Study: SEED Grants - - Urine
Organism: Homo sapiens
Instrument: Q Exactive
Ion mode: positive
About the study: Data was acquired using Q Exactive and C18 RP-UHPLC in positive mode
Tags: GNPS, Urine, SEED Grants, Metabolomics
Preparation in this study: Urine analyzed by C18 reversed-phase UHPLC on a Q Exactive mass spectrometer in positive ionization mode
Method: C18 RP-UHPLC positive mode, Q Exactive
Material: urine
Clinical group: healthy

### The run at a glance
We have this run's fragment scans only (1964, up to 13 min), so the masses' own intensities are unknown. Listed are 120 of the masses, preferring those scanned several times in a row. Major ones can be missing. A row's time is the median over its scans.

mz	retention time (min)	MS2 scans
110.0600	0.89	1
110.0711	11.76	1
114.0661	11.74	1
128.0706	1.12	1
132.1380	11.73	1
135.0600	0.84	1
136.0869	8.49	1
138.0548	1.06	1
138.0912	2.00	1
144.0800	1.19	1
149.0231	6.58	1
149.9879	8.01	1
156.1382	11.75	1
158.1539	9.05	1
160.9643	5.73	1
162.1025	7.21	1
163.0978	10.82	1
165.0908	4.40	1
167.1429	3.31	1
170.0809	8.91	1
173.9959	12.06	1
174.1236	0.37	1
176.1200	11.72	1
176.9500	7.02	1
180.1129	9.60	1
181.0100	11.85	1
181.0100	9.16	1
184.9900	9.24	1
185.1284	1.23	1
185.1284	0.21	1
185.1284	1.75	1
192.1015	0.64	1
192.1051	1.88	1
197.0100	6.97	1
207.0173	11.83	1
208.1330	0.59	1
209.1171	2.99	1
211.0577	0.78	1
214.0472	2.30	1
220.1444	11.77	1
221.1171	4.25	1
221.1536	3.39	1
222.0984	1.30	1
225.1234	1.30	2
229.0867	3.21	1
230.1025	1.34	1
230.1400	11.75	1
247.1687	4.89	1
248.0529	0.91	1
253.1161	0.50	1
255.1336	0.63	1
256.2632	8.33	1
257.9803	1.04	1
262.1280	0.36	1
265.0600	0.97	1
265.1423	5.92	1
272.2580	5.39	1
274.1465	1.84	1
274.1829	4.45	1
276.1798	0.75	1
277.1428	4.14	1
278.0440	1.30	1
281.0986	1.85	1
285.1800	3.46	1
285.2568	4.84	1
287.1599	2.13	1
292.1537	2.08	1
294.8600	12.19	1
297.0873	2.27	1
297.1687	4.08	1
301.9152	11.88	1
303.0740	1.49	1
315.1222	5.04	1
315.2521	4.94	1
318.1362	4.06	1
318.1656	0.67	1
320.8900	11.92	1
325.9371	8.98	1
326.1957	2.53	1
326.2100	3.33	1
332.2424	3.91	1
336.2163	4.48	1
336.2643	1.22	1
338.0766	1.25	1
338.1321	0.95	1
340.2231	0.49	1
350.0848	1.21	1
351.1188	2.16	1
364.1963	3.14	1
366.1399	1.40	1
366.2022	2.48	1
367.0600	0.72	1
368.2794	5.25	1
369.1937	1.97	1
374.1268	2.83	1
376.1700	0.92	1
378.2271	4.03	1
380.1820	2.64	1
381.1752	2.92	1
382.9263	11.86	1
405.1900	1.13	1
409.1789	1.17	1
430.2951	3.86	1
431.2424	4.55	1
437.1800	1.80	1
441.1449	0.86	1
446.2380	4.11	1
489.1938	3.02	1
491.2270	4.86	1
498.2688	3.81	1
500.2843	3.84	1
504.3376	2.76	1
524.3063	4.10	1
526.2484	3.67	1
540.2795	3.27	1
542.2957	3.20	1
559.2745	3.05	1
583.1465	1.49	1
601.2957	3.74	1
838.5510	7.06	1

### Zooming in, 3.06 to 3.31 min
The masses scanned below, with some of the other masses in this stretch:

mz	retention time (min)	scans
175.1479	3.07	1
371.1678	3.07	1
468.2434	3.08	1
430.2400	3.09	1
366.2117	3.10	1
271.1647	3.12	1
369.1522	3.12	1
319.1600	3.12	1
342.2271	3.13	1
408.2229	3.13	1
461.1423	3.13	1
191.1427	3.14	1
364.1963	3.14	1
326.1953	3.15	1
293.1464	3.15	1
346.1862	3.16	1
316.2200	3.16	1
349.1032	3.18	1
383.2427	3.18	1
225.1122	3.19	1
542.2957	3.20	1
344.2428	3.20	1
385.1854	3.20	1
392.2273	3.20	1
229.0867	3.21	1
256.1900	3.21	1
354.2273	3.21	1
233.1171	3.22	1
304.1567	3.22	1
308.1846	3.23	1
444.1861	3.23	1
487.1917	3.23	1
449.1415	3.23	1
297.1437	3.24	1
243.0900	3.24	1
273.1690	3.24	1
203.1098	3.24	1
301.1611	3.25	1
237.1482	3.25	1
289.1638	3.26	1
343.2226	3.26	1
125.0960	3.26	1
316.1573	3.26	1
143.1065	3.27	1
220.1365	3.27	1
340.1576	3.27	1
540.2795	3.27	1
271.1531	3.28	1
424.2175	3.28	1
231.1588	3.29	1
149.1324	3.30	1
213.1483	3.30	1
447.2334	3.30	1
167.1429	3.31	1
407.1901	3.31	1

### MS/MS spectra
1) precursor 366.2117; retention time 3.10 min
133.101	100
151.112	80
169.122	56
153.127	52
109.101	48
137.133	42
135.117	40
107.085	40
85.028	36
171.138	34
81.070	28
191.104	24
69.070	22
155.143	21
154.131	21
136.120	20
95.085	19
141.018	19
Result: C16H32NO8+; most likely C16H28O8 as [M+NH4]+. No structure assigned. Estimated probability 0.98.
Fragment ions:
171.138: C10H19O2+ (loss of C6H13NO6)
169.122: C10H17O2+ (loss of C6H15NO6)
155.143: C10H19O+
153.127: C10H17O+
151.112: C10H15O+
141.018: C6H5O4+
137.133: C10H17+
135.117: C10H15+
133.101: C10H13+
109.101: C8H13+
107.085: C8H11+
95.085: C7H11+
85.028: C4H5O2+
81.070: C6H9+
69.070: C5H9+

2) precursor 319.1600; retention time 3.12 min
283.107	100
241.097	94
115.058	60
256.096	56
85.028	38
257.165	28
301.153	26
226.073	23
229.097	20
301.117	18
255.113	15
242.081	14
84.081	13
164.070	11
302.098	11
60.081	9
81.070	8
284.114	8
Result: Low-mass fragments fit 85.028 C4H5O2+, 84.081 C5H10N+, 81.070 C6H9+, 60.081 C3H10N+.

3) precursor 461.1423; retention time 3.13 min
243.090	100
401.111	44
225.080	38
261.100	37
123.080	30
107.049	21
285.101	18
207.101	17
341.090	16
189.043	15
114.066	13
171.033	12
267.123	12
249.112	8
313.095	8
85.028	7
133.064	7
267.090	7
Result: Low-mass fragments fit 123.080 C8H11O+, 114.066 C4H8N3O+, 107.049 C7H7O+, 85.028 C4H5O2+.

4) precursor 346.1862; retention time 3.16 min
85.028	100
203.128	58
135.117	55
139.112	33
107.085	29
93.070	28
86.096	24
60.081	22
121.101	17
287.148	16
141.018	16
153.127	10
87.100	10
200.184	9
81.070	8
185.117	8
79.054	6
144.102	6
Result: Composition C16H28NO7+; not identified further. Estimated probability 0.96.
Fragment ions:
287.148: C14H23O6+ (loss of C2H5NO)
203.128: C10H19O4+ (loss of C6H9NO3)
185.117: C10H17O3+ (loss of C6H11NO4)
153.127: C10H17O+ (loss of C6H11NO6)
141.018: C6H5O4+
139.112: C9H15O+
135.117: C10H15+
121.101: C9H13+
107.085: C8H11+
93.070: C7H9+
85.028: C4H5O2+
81.070: C6H9+
79.054: C6H7+

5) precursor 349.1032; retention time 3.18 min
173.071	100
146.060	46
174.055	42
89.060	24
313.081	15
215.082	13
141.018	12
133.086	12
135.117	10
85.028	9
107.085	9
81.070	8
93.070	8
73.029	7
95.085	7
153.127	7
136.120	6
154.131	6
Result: C16H17N2O7+; most likely C16H16N2O7 as [M+H]+. No structure assigned. Estimated probability 0.94.
Fragment ions:
313.081: C16H13N2O5+ (loss of 2 H2O)
215.082: C12H11N2O2+ (loss of C4H6O5)
174.055: C10H8NO2+ (loss of C6H9NO5)
173.071: C10H9N2O+ (loss of C6H8O6)
146.060: C9H8NO+
141.018: C6H5O4+
107.085: C8H11+
95.085: C7H11+
93.070: C7H9+
89.060: C4H9O2+
85.028: C4H5O2+
81.070: C6H9+
73.029: C3H5O2+
Chance of each structure for C16H16N2O7 [M+H]+:
O=C(NC1OC(C(=O)O)C(O)C(O)C1O)c1ccc2ccccc2n1 (in silico) (0.15)
none of these (0.85)

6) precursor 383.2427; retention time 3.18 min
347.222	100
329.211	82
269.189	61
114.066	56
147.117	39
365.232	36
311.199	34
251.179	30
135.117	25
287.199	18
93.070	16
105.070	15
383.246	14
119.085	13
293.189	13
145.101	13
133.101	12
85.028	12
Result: Composition C21H35O6+; not identified further. Estimated probability 0.98.
Fragment ions:
383.246: C21H35O6+ precursor
365.232: C21H33O5+ (loss of H2O)
347.222: C21H31O4+ (loss of 2 H2O)
329.211: C21H29O3+ (loss of 3 H2O)
311.199: C21H27O2+
293.189: C21H25O+
287.199: C19H27O2+
269.189: C19H25O+
251.179: C19H23+
147.117: C11H15+
145.101: C11H13+
135.117: C10H15+
133.101: C10H13+
119.085: C9H11+
105.070: C8H9+
93.070: C7H9+
85.028: C4H5O2+

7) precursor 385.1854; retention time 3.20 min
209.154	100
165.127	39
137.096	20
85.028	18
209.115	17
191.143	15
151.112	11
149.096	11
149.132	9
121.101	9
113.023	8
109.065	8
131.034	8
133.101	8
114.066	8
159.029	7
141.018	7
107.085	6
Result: C19H29O8+; most likely C19H28O8 as [M+H]+. No structure assigned. Estimated probability 0.86.
Fragment ions:
209.154: C13H21O2+ (loss of C6H8O6)
191.143: C13H19O+ (loss of C6H10O7)
165.127: C11H17O+
159.029: C6H7O5+
151.112: C10H15O+
149.132: C11H17+
149.096: C10H13O+
141.018: C6H5O4+
137.096: C9H13O+
133.101: C10H13+
131.034: C5H7O4+
121.101: C9H13+
113.023: C5H5O3+
109.065: C7H9O+
107.085: C8H11+
85.028: C4H5O2+

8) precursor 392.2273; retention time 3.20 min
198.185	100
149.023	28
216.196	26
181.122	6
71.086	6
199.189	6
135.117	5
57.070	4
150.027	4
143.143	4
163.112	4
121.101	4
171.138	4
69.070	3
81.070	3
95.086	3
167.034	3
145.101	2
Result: C18H34NO8+; most likely C18H33NO8 as [M+H]+. No structure assigned. Estimated probability 0.81.
Fragment ions:
216.196: C12H26NO2+ (loss of C6H8O6)
198.185: C12H24NO+ (loss of C6H10O7)
181.122: C11H17O2+
149.023: C8H5O3+
135.117: C10H15+
71.086: C5H11+
57.070: C4H9+

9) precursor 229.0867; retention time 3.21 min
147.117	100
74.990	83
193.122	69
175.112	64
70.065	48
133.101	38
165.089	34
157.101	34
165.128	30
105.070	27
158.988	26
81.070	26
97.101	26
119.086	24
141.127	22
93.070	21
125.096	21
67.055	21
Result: Low-mass fragments fit 157.101 C12H13+, 119.086 C9H11+, 105.070 C8H9+, 93.070 C7H9+, 81.070 C6H9+, 70.065 C4H8N+, 67.055 C5H7+.

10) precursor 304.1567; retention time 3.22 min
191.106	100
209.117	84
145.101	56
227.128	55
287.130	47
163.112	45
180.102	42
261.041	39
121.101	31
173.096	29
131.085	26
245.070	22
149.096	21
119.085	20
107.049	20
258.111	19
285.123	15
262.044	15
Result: Mass differences fit NH3 to 287.130. Formula candidates: C14H26NO4S+, score 0.89. Assuming C14H26NO4S+: fragment formulas: 287.130 C14H23O4S+, 227.128 C12H19O4+, 209.117 C12H17O3+, 191.106 C12H15O2+, 180.102 C10H14NO2+, 173.096 C12H13O+, 163.112 C11H15O+, 149.096 C10H13O+, 145.101 C11H13+, 131.085 C10H11+, 121.101 C9H13+, 119.085 C9H11+, 107.049 C7H7O+.

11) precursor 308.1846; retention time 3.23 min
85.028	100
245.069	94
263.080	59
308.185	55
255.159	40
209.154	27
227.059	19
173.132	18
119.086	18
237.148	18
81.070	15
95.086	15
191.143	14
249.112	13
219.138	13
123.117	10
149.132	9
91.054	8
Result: Best ion formula, uncertain: C17H26NO4+. This scan alone may not settle the call. Estimated probability 0.73.
Fragment ions:
308.185: C17H26NO4+ precursor
255.159: C14H23O4+ (loss of C3H3N)
249.112: C14H17O4+ (loss of C3H9N)
237.148: C14H21O3+ (loss of C3H5NO)
219.138: C14H19O2+ (loss of C3H7NO2)
209.154: C13H21O2+ (loss of C4H5NO2)
191.143: C13H19O+ (loss of C4H7NO3)
173.132: C13H17+ (loss of C4H9NO4)
149.132: C11H17+ (loss of C6H9NO4)
123.117: C9H15+ (loss of C8H11NO4)
119.086: C9H11+ (loss of C8H15NO4)
95.086: C7H11+
91.054: C7H7+
85.028: C4H5O2+
81.070: C6H9+

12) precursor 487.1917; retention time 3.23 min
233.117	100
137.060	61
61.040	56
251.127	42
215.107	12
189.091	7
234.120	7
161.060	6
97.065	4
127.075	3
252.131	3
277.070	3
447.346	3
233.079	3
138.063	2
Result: Formula candidates: C21H31N2O11+, score 0.67. Assuming C21H31N2O11+: fragments: 251.127 C14H19O4+, 233.117 C14H17O3+, 215.107 C14H15O2+, 189.091 C12H13O2+, 161.060 C10H9O2+, 137.060 C8H9O2+, 97.065 C6H9O+.

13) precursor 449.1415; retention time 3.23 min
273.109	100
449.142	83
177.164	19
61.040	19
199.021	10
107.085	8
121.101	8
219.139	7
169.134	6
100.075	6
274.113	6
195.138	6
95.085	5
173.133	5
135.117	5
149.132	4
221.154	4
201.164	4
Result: C20H26NaO10+; most likely C20H26O10 as [M+Na]+. No structure assigned. This scan alone may not settle the call. Estimated probability 0.85.
Fragment ions:
449.142: C20H26NaO10+ precursor
273.109: C14H18NaO4+ (loss of C6H8O6)
219.139: C14H19O2+
199.021: C6H8NaO6+
195.138: C12H19O2+
177.164: C13H21+
173.133: C13H17+
135.117: C10H15+
121.101: C9H13+
107.085: C8H11+
95.085: C7H11+

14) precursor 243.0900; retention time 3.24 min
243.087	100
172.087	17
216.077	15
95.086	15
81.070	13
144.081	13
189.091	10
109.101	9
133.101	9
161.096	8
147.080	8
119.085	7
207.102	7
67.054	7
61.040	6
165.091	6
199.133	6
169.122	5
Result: Low-mass fragments fit 133.101 C10H13+, 119.085 C9H11+, 109.101 C8H13+, 95.086 C7H11+, 81.070 C6H9+, 67.054 C5H7+.

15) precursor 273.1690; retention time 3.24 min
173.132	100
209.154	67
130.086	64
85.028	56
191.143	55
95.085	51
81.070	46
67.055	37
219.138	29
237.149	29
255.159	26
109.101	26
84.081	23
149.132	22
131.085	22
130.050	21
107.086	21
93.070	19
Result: Mass differences fit H2O to 255.159, 2 H2O to 237.149, 3 H2O to 219.138, CH2O2 + H2O to 209.154. Low-mass fragments fit 173.132 C13H17+, 149.132 C11H17+, 109.101 C8H13+, 107.086 C8H11+, 95.085 C7H11+, 93.070 C7H9+, 85.028 C4H5O2+, 84.081 C5H10N+, 81.070 C6H9+, 67.055 C5H7+.

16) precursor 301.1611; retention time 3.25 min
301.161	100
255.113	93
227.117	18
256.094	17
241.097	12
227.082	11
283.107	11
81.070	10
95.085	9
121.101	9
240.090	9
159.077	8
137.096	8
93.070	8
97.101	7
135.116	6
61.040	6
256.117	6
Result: Best ion formula, uncertain: C13H26NaO6+. This ion alone may not settle the call. Some main peaks are unassigned, so the spectrum may be mixed.

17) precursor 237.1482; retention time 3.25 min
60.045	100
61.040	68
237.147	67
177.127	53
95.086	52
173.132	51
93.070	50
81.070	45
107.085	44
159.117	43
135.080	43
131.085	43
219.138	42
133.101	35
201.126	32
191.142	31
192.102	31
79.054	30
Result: Composition C14H21O3+; not identified further. Estimated probability 1.00.
Fragment ions:
237.147: C14H21O3+ precursor
219.138: C14H19O2+ (loss of H2O)
201.126: C14H17O+ (loss of 2 H2O)
191.142: C13H19O+ (loss of CH2O2)
177.127: C12H17O+ (loss of C2H4O2)
173.132: C13H17+ (loss of CH2O2 + H2O)
159.117: C12H15+ (loss of C2H6O3)
135.080: C9H11O+ (loss of C5H10O2)
133.101: C10H13+ (loss of C4H8O3)
131.085: C10H11+ (loss of C4H10O3)
107.085: C8H11+ (loss of C6H10O3)
95.086: C7H11+ (loss of C7H10O3)
93.070: C7H9+ (loss of C7H12O3)
81.070: C6H9+ (loss of C8H12O3)
79.054: C6H7+ (loss of C8H14O3)

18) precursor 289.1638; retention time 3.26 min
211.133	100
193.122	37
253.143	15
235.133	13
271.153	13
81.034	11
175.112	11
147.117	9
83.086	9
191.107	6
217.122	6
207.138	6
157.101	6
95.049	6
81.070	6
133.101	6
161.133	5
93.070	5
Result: C14H25O6+; most likely C14H24O6 as [M+H]+. No structure assigned. Estimated probability 0.82.
Fragment ions:
271.153: C14H23O5+ (loss of H2O)
253.143: C14H21O4+ (loss of 2 H2O)
235.133: C14H19O3+ (loss of 3 H2O)
217.122: C14H17O2+
211.133: C12H19O3+ (loss of C2H6O3)
207.138: C13H19O2+
193.122: C12H17O2+
191.107: C12H15O2+
175.112: C12H15O+
161.133: C12H17+
157.101: C12H13+
147.117: C11H15+
133.101: C10H13+
95.049: C6H7O+ (loss of C8H18O5)
93.070: C7H9+ (loss of C7H16O6)
83.086: C6H11+
81.070: C6H9+
81.034: C5H5O+

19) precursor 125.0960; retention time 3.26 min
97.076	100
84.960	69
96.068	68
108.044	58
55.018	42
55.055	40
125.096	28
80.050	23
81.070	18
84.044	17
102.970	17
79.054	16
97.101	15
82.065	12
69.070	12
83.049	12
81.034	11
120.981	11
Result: Composition C8H13O+; not identified further. Possibly formed in the source.

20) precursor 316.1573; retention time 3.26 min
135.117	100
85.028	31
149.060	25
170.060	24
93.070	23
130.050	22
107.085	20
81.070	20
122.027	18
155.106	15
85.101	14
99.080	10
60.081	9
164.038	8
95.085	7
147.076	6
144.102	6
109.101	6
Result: Formula candidates: C15H26NO4S+, score 0.78. The first would be C15H25NO4S as [M+H]+. Assuming C15H26NO4S+: fragment formulas: 170.060 C11H8NO+, 164.038 C5H10NO3S+, 155.106 C9H15O2+, 149.060 C9H9O2+, 144.102 C7H14NO2+, 135.117 C10H15+, 130.050 C5H8NO3+, 122.027 C3H8NO2S+, 109.101 C8H13+, 107.085 C8H11+, 99.080 C6H11O+, 95.085 C7H11+, 93.070 C7H9+, 85.101 C6H13+, 85.028 C4H5O2+, 81.070 C6H9+, 60.081 C3H10N+.

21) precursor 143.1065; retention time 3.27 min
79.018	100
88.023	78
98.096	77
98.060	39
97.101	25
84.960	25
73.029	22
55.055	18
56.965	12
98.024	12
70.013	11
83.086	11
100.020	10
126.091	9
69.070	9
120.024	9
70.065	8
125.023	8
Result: Composition C8H15O2+; not identified further. This scan alone may not settle the call. Some main peaks are unassigned, so the spectrum may be mixed.

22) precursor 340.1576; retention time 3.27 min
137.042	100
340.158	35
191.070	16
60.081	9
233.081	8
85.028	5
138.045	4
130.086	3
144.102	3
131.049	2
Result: C17H26NO4S+; most likely C17H26NO4S as [M]+. No structure assigned. Estimated probability 0.76.
Fragment ions:
340.158: C17H26NO4S+ precursor
233.081: C13H13O4+
191.070: C11H11O3+ (loss of C6H15NOS)
137.042: C8H9S+
85.028: C4H5O2+
60.081: C3H10N+
Chance of each structure for C17H26NO4S [M]+:
CSC(CC(=O)OC(CC(=O)O)C[N+](C)(C)C)c1ccccc1 (in silico) (0.16)
none of these (0.84)

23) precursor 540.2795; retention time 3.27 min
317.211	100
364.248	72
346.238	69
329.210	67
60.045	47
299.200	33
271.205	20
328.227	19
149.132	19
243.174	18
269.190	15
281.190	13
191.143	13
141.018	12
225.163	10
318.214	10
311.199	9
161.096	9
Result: Best ion formula, uncertain: C27H42NO10+. Estimated probability 0.59.
Fragment ions:
364.248: C21H34NO4+ (loss of C6H8O6)
346.238: C21H32NO3+ (loss of C6H10O7)
329.210: C21H29O3+
328.227: C21H30NO2+
317.211: C20H29O3+
311.199: C21H27O2+
299.200: C20H27O2+
281.190: C20H25O+
271.205: C19H27O+
269.190: C19H25O+
243.174: C17H23O+
225.163: C17H21+
191.143: C13H19O+
161.096: C11H13O+
149.132: C11H17+
141.018: C6H5O4+
60.045: C2H6NO+

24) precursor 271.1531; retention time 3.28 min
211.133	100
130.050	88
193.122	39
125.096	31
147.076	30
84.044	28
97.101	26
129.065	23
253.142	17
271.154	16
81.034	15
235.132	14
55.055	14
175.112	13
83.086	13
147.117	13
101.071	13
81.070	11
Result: Comes out with scan 18, and together they fit one molecule, C14H24O6, as [M+H]+ there and [M+H-H2O]+ here. That would make the ion C14H23O5+.
Fragment ions:
271.154: C14H23O5+ precursor
235.132: C14H19O3+ (loss of 2 H2O)
211.133: C12H19O3+ (loss of C2H4O2)
193.122: C12H17O2+ (loss of C2H6O3)
175.112: C12H15O+
147.117: C11H15+ (loss of C3H8O5)
125.096: C8H13O+ (loss of C6H10O4)
97.101: C7H13+ (loss of C7H10O5)
83.086: C6H11+ (loss of C8H12O5)
81.070: C6H9+ (loss of C8H14O5)
81.034: C5H5O+ (loss of C9H18O4)
55.055: C4H7+

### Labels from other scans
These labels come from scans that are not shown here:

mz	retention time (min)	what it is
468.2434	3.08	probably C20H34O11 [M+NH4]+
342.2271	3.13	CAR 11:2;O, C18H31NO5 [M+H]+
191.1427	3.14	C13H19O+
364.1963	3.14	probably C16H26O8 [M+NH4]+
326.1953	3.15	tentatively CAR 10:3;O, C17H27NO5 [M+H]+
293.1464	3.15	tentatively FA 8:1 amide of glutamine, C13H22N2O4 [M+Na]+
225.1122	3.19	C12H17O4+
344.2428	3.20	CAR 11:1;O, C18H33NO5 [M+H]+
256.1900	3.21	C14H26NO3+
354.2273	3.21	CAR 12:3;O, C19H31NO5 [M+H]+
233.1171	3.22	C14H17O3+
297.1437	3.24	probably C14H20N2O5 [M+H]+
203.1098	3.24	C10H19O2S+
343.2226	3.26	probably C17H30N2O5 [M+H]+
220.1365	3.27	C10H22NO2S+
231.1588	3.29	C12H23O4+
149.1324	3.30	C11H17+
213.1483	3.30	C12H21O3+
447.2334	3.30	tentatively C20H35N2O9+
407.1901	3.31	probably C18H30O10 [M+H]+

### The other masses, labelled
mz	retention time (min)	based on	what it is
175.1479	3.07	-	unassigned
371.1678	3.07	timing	probably [M+Na]+ of the molecule that gives 366.2117 (C16H28O8)
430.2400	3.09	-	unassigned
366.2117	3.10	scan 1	probably C16H28O8 [M+NH4]+
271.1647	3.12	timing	probably [M+H]+ of the molecule that gives 293.1464 (tentatively FA 8:1 amide of glutamine)
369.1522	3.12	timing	probably [M+Na]+ of the molecule that gives 364.1963 (C16H26O8)
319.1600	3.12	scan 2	unassigned
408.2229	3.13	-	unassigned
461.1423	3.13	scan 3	unassigned
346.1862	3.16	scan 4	C16H28NO7+
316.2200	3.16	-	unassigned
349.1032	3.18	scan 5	probably C16H16N2O7 [M+H]+
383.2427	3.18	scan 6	C21H35O6+
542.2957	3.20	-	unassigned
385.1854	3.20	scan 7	probably C19H28O8 [M+H]+
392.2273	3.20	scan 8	probably C18H33NO8 [M+H]+
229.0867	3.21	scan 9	unassigned
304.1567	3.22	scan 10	unassigned
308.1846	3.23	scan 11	tentatively C17H26NO4+
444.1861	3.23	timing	probably [M+NH4]+ of the molecule that gives 449.1415 (C20H26O10)
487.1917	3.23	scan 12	unassigned
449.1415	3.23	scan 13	probably C20H26O10 [M+Na]+
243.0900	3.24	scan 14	unassigned
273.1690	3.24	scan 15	unassigned
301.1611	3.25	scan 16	tentatively C13H26NaO6+ (the spectrum may be mixed)
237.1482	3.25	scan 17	C14H21O3+
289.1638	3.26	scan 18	probably C14H24O6 [M+H]+
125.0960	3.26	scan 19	probably C8H13O+
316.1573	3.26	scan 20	unassigned
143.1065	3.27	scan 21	probably C8H15O2+ (the spectrum may be mixed)
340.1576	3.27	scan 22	probably C17H26NO4S [M]+
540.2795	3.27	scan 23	tentatively C27H42NO10+
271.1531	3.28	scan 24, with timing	probably [M+H-H2O]+ of the molecule that gives 289.1638 (C14H24O6)
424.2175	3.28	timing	probably [M+NH4]+ of the molecule that gives 407.1901 (C18H30O10)
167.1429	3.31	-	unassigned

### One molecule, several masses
- At 3.10 min, 2 masses probably come from one molecule, C16H28O8: 366.2117 [M+NH4]+ and 371.1678 [M+Na]+.
- At 3.14 min, 2 masses probably come from one molecule, C16H26O8: 364.1963 [M+NH4]+ and 369.1522 [M+Na]+.
- At 3.15 min, 2 masses probably come from one molecule, tentatively FA 8:1 amide of glutamine (C13H22N2O4): 293.1464 [M+Na]+ and 271.1647 [M+H]+.
- At 3.23 min, 2 masses probably come from one molecule, C20H26O10: 449.1415 [M+Na]+ and 444.1861 [M+NH4]+.
- At 3.26 min, 2 masses probably come from one molecule, C14H24O6: 289.1638 [M+H]+ and 271.1531 [M+H-H2O]+.
- At 3.31 min, 2 masses probably come from one molecule, C18H30O10: 407.1901 [M+H]+ and 424.2175 [M+NH4]+.